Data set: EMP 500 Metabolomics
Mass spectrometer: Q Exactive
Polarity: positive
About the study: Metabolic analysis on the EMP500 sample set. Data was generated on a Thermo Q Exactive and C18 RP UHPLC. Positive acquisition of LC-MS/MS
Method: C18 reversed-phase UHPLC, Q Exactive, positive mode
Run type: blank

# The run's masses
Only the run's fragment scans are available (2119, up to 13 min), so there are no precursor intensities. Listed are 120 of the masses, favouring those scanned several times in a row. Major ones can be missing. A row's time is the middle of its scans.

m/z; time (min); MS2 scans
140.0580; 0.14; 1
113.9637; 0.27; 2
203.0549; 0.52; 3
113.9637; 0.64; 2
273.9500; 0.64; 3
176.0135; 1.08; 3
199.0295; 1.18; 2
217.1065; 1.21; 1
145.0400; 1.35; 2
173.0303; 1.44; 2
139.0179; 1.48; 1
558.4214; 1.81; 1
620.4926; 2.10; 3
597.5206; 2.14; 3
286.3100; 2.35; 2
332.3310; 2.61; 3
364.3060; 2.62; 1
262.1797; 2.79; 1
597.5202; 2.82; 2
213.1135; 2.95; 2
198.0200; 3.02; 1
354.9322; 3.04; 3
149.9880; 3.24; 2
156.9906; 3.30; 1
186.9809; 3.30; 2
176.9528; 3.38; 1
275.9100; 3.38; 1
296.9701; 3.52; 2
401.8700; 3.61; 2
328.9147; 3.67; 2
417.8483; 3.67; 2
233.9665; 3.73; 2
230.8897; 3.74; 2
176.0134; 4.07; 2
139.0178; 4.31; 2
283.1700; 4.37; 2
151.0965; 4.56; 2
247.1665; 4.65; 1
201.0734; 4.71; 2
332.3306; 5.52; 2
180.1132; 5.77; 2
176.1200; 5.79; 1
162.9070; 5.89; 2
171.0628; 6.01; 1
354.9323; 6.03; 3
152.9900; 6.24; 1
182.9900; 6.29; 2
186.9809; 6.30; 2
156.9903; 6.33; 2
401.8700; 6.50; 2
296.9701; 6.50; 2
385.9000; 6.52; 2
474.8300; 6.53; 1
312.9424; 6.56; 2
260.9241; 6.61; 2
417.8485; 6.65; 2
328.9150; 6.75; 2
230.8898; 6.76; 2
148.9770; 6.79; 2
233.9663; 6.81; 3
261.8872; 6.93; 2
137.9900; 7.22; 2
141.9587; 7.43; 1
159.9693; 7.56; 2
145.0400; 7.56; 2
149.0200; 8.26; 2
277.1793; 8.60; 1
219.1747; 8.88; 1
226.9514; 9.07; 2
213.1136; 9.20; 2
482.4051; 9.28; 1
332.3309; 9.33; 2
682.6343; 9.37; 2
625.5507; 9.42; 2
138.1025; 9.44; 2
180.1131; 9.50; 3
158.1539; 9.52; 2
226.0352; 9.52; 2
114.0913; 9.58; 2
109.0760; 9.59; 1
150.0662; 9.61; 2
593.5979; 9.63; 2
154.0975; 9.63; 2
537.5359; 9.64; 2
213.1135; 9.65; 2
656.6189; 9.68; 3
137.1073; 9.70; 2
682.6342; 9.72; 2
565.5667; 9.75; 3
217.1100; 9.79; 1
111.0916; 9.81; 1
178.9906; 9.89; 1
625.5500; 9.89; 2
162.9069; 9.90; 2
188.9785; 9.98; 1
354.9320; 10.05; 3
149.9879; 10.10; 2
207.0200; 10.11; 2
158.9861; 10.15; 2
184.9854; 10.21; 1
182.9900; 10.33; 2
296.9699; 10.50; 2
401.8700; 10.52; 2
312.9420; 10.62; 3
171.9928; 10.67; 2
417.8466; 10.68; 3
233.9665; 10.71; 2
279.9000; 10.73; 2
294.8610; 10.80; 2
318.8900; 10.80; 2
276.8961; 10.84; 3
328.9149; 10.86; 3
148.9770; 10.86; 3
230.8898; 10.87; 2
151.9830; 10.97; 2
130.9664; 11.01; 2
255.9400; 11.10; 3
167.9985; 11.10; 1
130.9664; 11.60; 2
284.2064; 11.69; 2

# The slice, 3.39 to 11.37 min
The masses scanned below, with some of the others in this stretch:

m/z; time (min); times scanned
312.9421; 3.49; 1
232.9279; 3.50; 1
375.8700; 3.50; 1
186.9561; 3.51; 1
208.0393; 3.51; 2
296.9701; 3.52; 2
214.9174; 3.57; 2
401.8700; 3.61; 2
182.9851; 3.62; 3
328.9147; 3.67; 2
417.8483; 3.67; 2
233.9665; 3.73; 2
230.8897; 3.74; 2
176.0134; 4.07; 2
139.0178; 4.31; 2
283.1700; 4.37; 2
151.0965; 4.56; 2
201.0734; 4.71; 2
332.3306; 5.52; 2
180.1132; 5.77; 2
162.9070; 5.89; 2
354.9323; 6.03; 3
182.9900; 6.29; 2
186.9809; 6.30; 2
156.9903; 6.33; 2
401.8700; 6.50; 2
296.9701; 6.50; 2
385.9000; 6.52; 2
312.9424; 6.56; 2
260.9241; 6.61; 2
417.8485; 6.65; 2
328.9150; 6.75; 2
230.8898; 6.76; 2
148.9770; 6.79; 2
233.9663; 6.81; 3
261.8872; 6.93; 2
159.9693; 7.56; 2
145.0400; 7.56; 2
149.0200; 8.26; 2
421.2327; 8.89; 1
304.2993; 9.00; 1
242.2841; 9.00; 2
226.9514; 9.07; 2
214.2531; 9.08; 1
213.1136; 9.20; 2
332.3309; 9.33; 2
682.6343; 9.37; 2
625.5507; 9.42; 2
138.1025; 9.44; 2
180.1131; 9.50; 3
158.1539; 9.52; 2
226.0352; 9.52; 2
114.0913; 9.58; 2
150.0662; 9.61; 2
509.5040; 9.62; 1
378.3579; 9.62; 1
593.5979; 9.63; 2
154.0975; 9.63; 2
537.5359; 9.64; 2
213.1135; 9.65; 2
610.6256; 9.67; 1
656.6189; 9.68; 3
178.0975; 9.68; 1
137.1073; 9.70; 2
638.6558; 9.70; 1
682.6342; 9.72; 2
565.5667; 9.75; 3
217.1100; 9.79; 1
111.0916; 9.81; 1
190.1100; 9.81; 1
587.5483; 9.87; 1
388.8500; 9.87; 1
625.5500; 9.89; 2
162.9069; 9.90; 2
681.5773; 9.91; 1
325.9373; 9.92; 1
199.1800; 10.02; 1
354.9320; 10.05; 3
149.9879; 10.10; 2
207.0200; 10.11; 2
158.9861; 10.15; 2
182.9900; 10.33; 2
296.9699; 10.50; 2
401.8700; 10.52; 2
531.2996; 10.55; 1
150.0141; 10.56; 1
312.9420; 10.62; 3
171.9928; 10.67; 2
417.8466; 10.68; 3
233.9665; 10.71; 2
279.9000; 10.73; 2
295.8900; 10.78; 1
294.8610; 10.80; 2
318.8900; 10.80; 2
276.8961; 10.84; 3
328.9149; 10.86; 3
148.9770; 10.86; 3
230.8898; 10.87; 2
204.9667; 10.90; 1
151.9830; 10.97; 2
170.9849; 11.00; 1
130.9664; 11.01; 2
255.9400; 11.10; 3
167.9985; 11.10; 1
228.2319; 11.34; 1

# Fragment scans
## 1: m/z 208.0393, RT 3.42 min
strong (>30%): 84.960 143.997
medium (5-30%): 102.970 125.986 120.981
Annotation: Reads as calcium adduct ion (CaC7H10N3O2+). (p = 0.80)

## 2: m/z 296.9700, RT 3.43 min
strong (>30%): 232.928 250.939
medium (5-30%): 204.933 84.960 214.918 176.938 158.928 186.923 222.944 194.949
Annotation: Reads as inorganic or metal-containing ion. (p = 0.80)

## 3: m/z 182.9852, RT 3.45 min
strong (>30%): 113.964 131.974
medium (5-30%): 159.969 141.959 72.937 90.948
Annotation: Reads as inorganic or metal-containing ion. (p = 0.80)

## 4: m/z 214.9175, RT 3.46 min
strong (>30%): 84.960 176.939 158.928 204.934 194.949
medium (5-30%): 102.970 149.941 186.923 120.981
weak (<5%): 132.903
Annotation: Reads as inorganic or metal-containing ion. (p = 0.80)

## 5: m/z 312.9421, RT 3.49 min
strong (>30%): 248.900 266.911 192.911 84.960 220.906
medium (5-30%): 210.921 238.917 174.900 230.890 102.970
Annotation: Reads as inorganic or metal-containing ion. (p = 0.80)

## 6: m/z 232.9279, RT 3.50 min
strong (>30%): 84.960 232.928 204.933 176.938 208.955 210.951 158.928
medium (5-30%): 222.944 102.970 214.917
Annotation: Reads as inorganic or metal-containing ion. (p = 0.80)

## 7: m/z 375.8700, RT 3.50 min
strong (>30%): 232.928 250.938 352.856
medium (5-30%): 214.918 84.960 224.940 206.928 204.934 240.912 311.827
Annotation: Reads as inorganic or metal-containing ion. (p = 0.80)

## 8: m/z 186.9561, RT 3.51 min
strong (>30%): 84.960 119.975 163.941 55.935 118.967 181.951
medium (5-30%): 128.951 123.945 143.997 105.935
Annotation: Reads as inorganic or metal-containing ion. A better scan would help confirm this. (p = 0.78)

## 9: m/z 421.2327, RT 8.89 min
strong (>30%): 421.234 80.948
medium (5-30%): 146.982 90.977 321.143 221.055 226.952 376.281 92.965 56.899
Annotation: Composition C18H39NaO7P+; not identified further.

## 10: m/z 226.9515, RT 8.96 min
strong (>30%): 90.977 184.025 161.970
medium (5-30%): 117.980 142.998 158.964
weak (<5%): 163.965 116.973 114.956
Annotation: Reads as salt cluster ion. (p = 0.80)

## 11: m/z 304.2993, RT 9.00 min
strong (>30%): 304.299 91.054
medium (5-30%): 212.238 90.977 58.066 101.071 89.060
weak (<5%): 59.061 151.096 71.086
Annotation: Benzododecinium, CCCCCCCCCCCC[N+](C)(C)Cc1ccccc1 or a close isomer (C21H38N, [M]+). (p = 0.91). Class: Benzene and substituted derivatives. A better scan would help confirm this.
Annotated peaks:
58.066 C3H8N+
71.086 C5H11+
91.054 C7H7+
212.238 C14H30N+
304.299 C21H38N+ (precursor)

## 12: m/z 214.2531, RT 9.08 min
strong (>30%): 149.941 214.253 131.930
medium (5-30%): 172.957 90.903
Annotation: Best ion formula, uncertain: C14H32N+. Some main peaks are unassigned, so the spectrum may be mixed.

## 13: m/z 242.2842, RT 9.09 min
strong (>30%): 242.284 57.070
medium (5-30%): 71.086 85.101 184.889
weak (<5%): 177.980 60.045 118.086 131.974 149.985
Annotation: Composition C16H36N+; not identified further. (p = 0.97). Class: Organonitrogen compounds. A better scan would help confirm this.
Annotated peaks:
57.070 C4H9+
71.086 C5H11+
85.101 C6H13+
242.284 C16H36N+ (precursor)

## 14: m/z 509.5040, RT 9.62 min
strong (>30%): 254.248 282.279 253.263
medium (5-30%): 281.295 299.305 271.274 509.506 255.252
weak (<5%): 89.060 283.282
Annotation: Likely N-[2-(tetradecanoylamino)ethyl]hexadecanamide, CCCCCCCCCCCCCCCC(=O)NCCNC(=O)CCCCCCCCCCCCC or a close isomer (C32H64N2O2, [M+H]+). (p = 0.78).
Annotated peaks:
253.263 C16H33N2+
254.248 C16H32NO+
271.274 C16H35N2O+
281.295 C18H37N2+
282.279 C18H36NO+
299.305 C18H39N2O+
509.506 C32H65N2O2+ (precursor)

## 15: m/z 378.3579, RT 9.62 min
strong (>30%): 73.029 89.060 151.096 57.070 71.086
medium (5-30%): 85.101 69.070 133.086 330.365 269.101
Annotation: [M+NH4]+ of C21H44O4; a weak lead is 2-[2-(2-pentadecoxyethoxy)ethoxy]ethanol, CCCCCCCCCCCCCCCOCCOCCOCCO or something close to it. (p = 0.59).
Annotated peaks:
57.070 C4H9+
69.070 C5H9+
71.086 C5H11+
73.029 C3H5O2+
85.101 C6H13+
151.096 C6H15O4+

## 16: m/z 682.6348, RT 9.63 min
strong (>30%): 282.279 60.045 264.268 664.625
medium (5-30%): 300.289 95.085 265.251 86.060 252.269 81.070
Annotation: A weak lead: Cer 42:1;O4, C42H83NO5, [M+H]+. (p = 0.53).
Annotated peaks:
60.045 C2H6NO+
81.070 C6H9+
86.060 C4H8NO+
95.085 C7H11+
252.269 C17H34N+
264.268 C18H34N+
282.279 C18H36NO+
664.625 C42H82NO4+

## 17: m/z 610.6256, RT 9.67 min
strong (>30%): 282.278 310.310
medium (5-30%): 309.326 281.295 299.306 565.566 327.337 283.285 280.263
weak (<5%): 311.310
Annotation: Best ion formula, uncertain: C38H80N3O2+. Another ion of the same compound would help confirm this. (p = 0.80).
Annotated peaks:
280.263 C18H34NO+
281.295 C18H37N2+
299.306 C18H39N2O+
309.326 C20H41N2+
310.310 C20H40NO+
327.337 C20H43N2O+
565.566 C36H73N2O2+

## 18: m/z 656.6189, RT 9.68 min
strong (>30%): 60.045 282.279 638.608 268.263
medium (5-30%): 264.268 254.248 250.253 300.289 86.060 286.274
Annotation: A weak lead: Cer 40:0;O4, C40H81NO5, [M+H]+. (p = 0.55).
Annotated peaks:
60.045 C2H6NO+
86.060 C4H8NO+
250.253 C17H32N+
254.248 C16H32NO+
264.268 C18H34N+
268.263 C17H34NO+
282.279 C18H36NO+
286.274 C17H36NO2+
300.289 C18H38NO2+
638.608 C40H80NO4+

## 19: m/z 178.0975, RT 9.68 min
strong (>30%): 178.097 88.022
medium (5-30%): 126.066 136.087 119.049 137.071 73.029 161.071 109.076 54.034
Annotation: Best ion formula, uncertain: C9H12N3O+. (p = 0.64).
Annotated peaks:
54.034 C3H4N+
109.076 C6H9N2+
119.049 C8H7O+
126.066 C5H8N3O+
136.087 C7H10N3+
137.071 C7H9N2O+
161.071 C9H9N2O+
178.097 C9H12N3O+ (precursor)

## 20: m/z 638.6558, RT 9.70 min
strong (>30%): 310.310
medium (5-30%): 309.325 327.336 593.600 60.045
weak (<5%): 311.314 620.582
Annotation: Losses from the precursor: C2H7N to 593.600. Low-mass fragments fit 60.045 C2H6NO+. Ranked ion formulas (unconfirmed): C40H84N3O2+, score 0.21.

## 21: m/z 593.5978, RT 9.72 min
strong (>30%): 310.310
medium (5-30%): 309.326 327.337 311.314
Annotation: [M+H]+ of C38H76N2O2; a weak lead is CCCCCCCCCCCCCCCCCC(=O)NCCNC(=O)CCCCCCCCCCCCCCCCC or something close to it. (p = 0.50). Class: Fatty Acyls.
Annotated peaks:
309.326 C20H41N2+
310.310 C20H40NO+
327.337 C20H43N2O+

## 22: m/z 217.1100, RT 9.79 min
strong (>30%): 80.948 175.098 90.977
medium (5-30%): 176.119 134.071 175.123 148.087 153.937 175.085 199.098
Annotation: Low-mass fragments fit 148.087 C8H10N3+, 134.071 C7H8N3+.

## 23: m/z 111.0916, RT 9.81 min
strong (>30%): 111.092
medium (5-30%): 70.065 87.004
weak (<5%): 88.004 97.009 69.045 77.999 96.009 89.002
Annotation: Best ion formula, uncertain: C6H11N2+. Possibly formed in the source. (p = 0.81).
Annotated peaks:
69.045 C3H5N2+
70.065 C4H8N+
111.092 C6H11N2+ (precursor)

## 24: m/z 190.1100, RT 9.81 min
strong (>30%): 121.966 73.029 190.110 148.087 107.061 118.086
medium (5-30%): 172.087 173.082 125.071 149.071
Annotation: Low-mass fragments fit 173.082 C9H9N4+, 148.087 C8H10N3+, 125.071 C6H9N2O+, 107.061 C6H7N2+.

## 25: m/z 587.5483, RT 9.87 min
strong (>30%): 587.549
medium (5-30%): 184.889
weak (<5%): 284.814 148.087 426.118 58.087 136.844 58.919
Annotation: Composition C36H72N2NaO2+; not identified further. Another ion of the same compound would help confirm this.

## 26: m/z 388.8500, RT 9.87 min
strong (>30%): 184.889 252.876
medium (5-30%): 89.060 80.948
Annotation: Reads as inorganic or metal-containing ion. (p = 0.80)

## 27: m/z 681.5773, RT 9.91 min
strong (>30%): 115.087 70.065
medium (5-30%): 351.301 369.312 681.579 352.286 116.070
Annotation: [M+H]+ of C40H76N2O6; a weak lead is CCCCCCCCCCCCCC(CC(=O)NC(CCCN)C(=O)O)OC(=O)CC(O)CCCCCCCC1CC1CCCCCC or something close to it. (p = 0.52). Class: Carboxylic acids and derivatives.
Annotated peaks:
70.065 C4H8N+
115.087 C5H11N2O+
116.070 C5H10NO2+
351.301 C21H39N2O2+
352.286 C21H38NO3+
369.312 C21H41N2O3+
681.579 C40H77N2O6+ (precursor)

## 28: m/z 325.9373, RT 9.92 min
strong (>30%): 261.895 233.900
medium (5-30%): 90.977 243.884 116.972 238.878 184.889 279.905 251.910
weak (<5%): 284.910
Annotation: Reads as inorganic or metal-containing ion. (p = 0.80)

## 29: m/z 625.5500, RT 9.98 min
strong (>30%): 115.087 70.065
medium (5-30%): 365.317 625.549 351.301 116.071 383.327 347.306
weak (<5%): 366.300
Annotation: Ion C37H73N2O5+, likely [M+H]+ of C37H72N2O5; structure open. (p = 0.99). Class: Carboxylic acids and derivatives.
Structure candidates for C37H72N2O5 [M+H]+, most likely first:
Ornithine-containing lipid, CC(C)CCCCCCCCCCCC(=O)OC(CCCCCCCCCCCC(C)C)CC(=O)NC(CCCN)C(=O)O 0.19
CCCCCCCCCCCCCCC(CC(=O)NC(CCCN)C(=O)O)OC(=O)CCCCCCCCCCCC(C)C (in silico) 0.05
not listed 0.76
Annotated peaks:
70.065 C4H8N+
115.087 C5H11N2O+
116.071 C5H10NO2+
351.301 C21H39N2O2+
365.317 C22H41N2O2+
366.300 C22H40NO3+
383.327 C22H43N2O3+
625.549 C37H73N2O5+ (precursor)

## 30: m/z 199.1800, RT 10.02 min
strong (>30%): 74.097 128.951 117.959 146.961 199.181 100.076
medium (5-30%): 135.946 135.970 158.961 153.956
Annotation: Ion C11H23N2O+, likely [M+H]+ of C11H22N2O; structure open. Some main peaks are unassigned, so the spectrum may be mixed.

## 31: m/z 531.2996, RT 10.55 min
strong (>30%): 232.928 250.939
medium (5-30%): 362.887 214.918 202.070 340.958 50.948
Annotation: Best ion formula, uncertain: C23H47O13+. A better scan would help confirm this. Some main peaks are unassigned, so the spectrum may be mixed.

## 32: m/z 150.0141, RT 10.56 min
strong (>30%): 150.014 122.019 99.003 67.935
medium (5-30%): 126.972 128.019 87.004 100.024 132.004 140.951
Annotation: Losses from the precursor: H2O to 132.004, CO to 122.019.

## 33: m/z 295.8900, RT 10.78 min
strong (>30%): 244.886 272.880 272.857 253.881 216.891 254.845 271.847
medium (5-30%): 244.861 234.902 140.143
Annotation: Reads as inorganic or metal-containing ion. (p = 0.80)

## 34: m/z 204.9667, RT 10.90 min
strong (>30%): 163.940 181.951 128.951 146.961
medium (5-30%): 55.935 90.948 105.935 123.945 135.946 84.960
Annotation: Reads as inorganic or metal-containing ion. (p = 0.80)

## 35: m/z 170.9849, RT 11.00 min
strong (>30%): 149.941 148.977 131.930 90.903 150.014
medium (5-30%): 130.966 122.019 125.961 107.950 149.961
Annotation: Reads as inorganic or metal-containing ion. (p = 0.80)

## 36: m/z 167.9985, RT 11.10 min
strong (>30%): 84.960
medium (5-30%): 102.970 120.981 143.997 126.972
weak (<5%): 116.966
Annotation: Reads as inorganic or metal-containing ion. (p = 0.80)

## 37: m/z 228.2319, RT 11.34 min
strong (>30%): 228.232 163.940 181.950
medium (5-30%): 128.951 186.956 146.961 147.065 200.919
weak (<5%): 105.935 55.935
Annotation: Reads as inorganic or metal-containing ion. (p = 0.80)

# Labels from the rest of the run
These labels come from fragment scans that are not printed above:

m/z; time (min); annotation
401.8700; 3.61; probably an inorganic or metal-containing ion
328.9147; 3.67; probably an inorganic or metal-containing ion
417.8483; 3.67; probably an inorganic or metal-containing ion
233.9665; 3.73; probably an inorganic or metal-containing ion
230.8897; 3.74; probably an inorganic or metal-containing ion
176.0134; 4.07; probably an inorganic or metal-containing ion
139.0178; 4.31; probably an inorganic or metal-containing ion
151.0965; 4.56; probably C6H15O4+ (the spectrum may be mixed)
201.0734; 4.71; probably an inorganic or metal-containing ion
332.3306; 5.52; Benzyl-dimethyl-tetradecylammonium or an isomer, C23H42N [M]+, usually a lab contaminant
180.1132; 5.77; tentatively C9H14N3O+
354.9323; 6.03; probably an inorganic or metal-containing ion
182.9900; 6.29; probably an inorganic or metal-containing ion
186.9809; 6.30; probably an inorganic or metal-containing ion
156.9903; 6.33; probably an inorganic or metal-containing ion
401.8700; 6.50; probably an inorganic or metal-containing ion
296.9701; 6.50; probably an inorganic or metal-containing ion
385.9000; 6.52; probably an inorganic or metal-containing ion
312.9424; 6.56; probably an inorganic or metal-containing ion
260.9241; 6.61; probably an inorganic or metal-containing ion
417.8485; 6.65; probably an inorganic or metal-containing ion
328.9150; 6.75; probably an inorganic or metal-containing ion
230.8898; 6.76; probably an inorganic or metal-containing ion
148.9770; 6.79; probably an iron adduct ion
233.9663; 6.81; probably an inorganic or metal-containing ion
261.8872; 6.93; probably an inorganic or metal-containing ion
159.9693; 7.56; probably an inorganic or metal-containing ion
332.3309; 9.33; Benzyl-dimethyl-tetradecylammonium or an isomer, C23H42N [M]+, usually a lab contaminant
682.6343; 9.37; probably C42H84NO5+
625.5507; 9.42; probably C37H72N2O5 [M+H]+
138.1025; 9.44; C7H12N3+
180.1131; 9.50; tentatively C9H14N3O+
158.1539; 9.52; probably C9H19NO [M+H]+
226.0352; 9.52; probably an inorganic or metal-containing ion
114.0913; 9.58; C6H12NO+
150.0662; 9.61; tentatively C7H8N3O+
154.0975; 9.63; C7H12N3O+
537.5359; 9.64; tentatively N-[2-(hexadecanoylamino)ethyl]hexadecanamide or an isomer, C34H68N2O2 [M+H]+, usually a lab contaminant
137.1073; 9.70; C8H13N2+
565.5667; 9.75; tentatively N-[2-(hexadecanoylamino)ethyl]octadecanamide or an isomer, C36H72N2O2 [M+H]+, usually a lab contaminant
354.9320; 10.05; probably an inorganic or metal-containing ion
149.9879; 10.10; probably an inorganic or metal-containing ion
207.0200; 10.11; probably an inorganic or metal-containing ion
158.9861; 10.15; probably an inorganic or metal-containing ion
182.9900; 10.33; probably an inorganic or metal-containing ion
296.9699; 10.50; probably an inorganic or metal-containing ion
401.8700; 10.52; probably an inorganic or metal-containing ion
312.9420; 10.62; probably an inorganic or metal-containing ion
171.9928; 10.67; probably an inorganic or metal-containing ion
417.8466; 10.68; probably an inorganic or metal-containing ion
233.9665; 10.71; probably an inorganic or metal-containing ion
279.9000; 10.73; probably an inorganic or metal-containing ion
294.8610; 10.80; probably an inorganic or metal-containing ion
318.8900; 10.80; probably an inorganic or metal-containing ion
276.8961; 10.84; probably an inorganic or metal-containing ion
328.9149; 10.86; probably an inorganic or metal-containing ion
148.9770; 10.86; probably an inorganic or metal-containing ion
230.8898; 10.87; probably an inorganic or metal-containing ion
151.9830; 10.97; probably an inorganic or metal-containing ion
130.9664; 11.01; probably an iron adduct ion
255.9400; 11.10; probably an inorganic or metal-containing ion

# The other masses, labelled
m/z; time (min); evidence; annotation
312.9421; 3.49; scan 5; probably an inorganic or metal-containing ion
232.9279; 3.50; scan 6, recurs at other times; probably an inorganic or metal-containing ion (perhaps background, or a peak's tail)
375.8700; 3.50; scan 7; probably an inorganic or metal-containing ion
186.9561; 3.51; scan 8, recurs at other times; probably an inorganic or metal-containing ion (perhaps background, or a peak's tail)
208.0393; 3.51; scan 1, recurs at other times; probably a calcium adduct ion (perhaps background, or a peak's tail)
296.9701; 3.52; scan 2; probably an inorganic or metal-containing ion
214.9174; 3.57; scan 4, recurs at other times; probably an inorganic or metal-containing ion (perhaps background, or a peak's tail)
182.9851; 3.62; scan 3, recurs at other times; probably an inorganic or metal-containing ion (perhaps background, or a peak's tail)
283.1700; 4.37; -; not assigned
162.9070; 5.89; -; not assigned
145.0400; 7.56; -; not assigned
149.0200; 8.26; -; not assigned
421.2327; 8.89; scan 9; probably C18H39NaO7P+
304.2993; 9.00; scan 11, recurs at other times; likely Benzododecinium or an isomer, C21H38N [M]+, usually a lab contaminant (perhaps background, or a peak's tail)
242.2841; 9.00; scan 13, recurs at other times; probably C16H36N+ (perhaps background, or a peak's tail)
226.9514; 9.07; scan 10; probably a salt cluster ion
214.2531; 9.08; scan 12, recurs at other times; tentatively C14H32N+ (the spectrum may be mixed) (perhaps background, or a peak's tail)
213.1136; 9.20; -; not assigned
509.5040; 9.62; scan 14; likely N-[2-(tetradecanoylamino)ethyl]hexadecanamide or an isomer, C32H64N2O2 [M+H]+, usually a lab contaminant
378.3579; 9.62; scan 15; tentatively 2-[2-(2-pentadecoxyethoxy)ethoxy]ethanol or an isomer, C21H44O4 [M+NH4]+, usually a lab contaminant
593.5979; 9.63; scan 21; tentatively CCCCCCCCCCCCCCCCCC(=O)NCCNC(=O)CCCCCCCCCCCCCCCCC or an isomer, C38H76N2O2 [M+H]+, usually a lab contaminant
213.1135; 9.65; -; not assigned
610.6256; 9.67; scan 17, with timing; probably [M+NH4]+ of the molecule that gives 593.5979 (C38H76N2O2), usually a lab contaminant
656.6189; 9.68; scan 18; tentatively Cer 40:0;O4, C40H81NO5 [M+H]+
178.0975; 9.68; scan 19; tentatively C9H12N3O+
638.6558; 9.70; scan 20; not assigned
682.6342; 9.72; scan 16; tentatively Cer 42:1;O4, C42H83NO5 [M+H]+
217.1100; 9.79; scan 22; not assigned
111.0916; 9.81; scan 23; tentatively C6H11N2+
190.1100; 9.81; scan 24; not assigned
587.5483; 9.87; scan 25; probably C36H72N2NaO2+
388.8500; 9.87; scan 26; probably an inorganic or metal-containing ion
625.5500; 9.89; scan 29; probably C37H72N2O5 [M+H]+
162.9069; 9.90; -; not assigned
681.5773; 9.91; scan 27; tentatively CCCCCCCCCCCCCC(CC(=O)NC(CCCN)C(=O)O)OC(=O)CC(O)CCCCCCCC1CC1CCCCCC or an isomer, C40H76N2O6 [M+H]+
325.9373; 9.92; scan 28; probably an inorganic or metal-containing ion
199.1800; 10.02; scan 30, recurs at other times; probably C11H22N2O [M+H]+ (the spectrum may be mixed) (perhaps background, or a peak's tail)
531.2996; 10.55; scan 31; tentatively C23H47O13+ (the spectrum may be mixed)
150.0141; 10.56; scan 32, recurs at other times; not assigned (perhaps background, or a peak's tail)
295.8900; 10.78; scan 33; probably an inorganic or metal-containing ion
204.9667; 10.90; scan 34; probably an inorganic or metal-containing ion
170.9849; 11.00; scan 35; probably an inorganic or metal-containing ion
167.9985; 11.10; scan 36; probably an inorganic or metal-containing ion
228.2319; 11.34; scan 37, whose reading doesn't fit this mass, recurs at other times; not assigned (perhaps background, or a peak's tail)

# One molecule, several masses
- At 9.63 min, 2 masses probably come from one molecule, tentatively CCCCCCCCCCCCCCCCCC(=O)NCCNC(=O)CCCCCCCCCCCCCCCCC or an isomer (C38H76N2O2), usually a lab contaminant: 593.5979 [M+H]+ and 610.6256 [M+NH4]+.